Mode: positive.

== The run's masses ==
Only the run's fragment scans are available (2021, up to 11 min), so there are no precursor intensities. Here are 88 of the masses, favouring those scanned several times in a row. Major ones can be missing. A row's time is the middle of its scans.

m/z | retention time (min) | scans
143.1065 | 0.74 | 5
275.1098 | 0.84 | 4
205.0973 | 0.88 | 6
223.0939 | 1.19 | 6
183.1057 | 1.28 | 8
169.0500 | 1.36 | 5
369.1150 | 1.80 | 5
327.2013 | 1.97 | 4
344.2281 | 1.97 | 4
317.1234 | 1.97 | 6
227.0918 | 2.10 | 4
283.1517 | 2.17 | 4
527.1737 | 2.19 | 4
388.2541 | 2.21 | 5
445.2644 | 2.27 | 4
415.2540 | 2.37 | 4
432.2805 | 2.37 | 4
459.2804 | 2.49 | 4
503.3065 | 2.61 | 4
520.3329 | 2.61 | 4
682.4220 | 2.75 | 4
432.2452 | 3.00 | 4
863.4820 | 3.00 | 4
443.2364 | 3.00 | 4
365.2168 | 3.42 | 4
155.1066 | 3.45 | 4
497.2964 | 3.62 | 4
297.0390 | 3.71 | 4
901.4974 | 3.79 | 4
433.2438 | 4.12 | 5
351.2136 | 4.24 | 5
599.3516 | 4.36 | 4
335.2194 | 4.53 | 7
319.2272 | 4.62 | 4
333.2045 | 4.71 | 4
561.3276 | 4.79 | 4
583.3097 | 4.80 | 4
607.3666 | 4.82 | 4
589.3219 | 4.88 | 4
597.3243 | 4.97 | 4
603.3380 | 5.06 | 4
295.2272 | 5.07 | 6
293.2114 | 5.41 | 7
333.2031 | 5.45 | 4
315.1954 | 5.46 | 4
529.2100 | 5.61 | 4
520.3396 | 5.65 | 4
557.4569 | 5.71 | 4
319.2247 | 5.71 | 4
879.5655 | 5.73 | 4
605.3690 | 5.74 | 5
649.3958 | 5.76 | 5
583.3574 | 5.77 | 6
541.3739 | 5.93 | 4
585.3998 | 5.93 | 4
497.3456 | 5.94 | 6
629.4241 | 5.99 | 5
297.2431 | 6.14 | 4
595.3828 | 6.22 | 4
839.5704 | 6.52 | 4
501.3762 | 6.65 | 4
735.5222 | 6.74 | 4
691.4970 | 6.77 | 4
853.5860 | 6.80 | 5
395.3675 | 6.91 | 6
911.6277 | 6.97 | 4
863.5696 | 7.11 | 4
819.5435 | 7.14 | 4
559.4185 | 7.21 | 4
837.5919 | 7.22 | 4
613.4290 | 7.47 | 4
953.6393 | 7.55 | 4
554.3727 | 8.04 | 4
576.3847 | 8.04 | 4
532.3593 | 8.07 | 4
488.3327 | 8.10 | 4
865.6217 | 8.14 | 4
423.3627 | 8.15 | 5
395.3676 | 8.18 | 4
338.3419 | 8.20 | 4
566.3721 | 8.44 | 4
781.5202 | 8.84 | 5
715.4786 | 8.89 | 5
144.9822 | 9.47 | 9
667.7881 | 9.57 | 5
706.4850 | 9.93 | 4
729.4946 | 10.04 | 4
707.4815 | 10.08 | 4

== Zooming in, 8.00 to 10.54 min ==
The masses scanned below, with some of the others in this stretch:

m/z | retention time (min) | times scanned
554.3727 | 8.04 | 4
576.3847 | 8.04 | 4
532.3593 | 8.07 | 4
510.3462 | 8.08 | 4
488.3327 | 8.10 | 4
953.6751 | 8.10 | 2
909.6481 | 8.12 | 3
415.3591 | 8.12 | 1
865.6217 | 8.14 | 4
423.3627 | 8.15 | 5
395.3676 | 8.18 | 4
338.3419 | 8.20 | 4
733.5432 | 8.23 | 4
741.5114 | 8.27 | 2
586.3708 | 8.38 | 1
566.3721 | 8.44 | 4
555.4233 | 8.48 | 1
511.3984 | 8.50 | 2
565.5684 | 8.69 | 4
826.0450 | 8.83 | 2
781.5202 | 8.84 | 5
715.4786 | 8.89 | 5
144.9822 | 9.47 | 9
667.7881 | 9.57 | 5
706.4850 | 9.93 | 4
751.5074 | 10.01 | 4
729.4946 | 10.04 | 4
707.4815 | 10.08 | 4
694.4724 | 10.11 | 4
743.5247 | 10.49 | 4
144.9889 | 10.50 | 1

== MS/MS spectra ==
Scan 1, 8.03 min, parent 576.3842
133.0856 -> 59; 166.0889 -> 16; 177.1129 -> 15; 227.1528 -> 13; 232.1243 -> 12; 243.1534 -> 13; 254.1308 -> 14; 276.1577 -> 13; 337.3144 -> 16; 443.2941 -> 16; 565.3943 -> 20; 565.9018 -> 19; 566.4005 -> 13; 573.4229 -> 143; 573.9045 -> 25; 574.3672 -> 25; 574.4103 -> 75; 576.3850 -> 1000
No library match. Formula: undetermined. By mass alone: 133.0856 C6H13O3+.

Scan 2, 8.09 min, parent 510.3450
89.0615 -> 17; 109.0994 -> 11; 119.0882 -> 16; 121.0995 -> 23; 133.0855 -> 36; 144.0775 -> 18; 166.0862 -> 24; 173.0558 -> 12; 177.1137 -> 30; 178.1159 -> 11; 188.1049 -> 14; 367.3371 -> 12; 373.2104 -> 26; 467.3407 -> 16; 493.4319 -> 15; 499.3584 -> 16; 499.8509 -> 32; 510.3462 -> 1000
Tentative composition C25H54NO5P2+. A better scan would help confirm this.

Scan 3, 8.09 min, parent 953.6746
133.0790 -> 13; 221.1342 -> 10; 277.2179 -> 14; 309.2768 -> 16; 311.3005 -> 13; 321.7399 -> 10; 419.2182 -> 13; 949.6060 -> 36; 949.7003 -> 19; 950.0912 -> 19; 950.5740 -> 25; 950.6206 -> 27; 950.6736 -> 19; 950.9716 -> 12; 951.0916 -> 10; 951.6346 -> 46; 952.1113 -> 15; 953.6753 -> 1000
Tentative composition C48H98NaO16+. This ion alone may not settle the call.

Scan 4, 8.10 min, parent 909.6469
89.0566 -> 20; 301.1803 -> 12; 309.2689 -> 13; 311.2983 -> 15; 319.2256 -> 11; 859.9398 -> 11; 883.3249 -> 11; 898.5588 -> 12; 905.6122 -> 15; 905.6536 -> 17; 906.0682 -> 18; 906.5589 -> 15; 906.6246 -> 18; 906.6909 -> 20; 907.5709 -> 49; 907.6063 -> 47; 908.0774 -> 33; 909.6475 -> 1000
Tentative composition C46H94NaO15+. This ion alone may not settle the call.

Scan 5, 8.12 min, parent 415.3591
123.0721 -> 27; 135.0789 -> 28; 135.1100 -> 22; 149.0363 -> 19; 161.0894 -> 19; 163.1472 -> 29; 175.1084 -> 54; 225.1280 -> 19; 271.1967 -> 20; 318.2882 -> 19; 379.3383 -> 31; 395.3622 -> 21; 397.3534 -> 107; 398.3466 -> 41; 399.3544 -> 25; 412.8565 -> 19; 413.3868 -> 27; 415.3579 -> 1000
Tentative composition C28H47O2+. A better scan would help confirm this.

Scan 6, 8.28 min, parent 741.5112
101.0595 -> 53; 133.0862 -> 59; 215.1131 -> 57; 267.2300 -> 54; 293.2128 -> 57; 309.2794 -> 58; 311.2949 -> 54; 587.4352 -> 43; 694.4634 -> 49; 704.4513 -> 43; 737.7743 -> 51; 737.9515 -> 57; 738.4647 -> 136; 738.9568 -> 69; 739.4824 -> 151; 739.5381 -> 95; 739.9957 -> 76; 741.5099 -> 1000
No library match. Formula: undetermined. By mass alone: 133.0862 C6H13O3+, 101.0595 C5H9O2+.

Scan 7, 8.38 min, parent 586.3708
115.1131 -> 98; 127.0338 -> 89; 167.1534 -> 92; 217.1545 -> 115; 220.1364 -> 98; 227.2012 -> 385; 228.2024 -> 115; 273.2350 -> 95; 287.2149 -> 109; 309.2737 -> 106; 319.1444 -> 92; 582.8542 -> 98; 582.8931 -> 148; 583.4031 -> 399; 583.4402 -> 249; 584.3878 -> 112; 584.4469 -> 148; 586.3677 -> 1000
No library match. Formula: undetermined. By mass alone: 167.1534 C10H19N2+.

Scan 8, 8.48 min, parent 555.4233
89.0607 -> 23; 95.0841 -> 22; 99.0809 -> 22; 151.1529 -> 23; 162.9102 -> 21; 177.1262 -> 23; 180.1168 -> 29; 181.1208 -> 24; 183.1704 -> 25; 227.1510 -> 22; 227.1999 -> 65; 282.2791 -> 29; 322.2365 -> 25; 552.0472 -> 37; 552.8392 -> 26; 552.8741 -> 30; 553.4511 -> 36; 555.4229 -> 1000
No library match. Formula: undetermined. By mass alone: 99.0809 C6H11O+.

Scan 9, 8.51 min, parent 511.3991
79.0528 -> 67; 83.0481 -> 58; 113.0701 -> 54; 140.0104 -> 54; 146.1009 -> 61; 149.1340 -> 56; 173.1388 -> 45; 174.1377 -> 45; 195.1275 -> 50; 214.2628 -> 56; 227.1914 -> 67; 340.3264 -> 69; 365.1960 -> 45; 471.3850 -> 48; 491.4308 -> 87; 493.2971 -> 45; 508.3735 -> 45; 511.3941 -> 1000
Tentative composition C28H56NaO6+. This ion alone may not settle the call.

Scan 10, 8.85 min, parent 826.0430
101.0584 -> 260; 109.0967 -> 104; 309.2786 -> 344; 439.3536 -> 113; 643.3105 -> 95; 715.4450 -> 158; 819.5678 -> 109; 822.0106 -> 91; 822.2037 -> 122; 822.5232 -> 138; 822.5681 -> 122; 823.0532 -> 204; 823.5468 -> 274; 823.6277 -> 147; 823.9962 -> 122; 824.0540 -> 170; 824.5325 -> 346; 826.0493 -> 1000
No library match. Formula: undetermined.

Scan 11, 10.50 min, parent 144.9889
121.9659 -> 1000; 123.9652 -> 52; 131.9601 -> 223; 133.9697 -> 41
Reads as inorganic or metal-containing ion.

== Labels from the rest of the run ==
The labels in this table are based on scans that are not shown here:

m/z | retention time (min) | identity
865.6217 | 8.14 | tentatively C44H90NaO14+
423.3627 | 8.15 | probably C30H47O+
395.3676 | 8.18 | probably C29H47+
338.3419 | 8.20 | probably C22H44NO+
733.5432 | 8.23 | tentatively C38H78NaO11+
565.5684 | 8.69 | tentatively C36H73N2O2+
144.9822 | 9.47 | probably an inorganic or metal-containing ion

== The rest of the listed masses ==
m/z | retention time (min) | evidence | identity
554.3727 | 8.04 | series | likely a PEG-type polymer or detergent, in a series 44.026 Da apart in neutral mass
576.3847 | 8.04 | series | likely a PEG-type polymer or detergent, in a series 44.026 Da apart in neutral mass
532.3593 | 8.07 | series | likely a PEG-type polymer or detergent, in a series 44.026 Da apart in neutral mass
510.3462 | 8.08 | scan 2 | tentatively C25H54NO5P2+, in a PEG-type series, so probably a contaminant
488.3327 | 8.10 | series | likely a PEG-type polymer or detergent, in a series 44.026 Da apart in neutral mass
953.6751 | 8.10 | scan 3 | tentatively C48H98NaO16+
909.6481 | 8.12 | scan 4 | tentatively C46H94NaO15+
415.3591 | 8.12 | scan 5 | tentatively C28H47O2+
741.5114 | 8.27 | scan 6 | unlabelled
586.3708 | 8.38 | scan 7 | unlabelled
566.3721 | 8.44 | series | likely a PEG-type polymer or detergent, in a series 44.026 Da apart in neutral mass
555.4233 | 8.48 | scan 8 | unlabelled
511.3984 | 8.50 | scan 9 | tentatively C28H56NaO6+
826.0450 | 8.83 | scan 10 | unlabelled
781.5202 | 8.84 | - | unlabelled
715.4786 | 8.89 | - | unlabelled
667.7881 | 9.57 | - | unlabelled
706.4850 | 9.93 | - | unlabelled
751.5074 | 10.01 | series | likely a PEG-type polymer or detergent, in a series 44.026 Da apart in neutral mass
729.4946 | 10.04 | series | likely a PEG-type polymer or detergent, in a series 44.026 Da apart in neutral mass
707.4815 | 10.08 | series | likely a PEG-type polymer or detergent, in a series 44.026 Da apart in neutral mass
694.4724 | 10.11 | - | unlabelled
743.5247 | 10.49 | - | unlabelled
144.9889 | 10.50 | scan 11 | probably an inorganic or metal-containing ion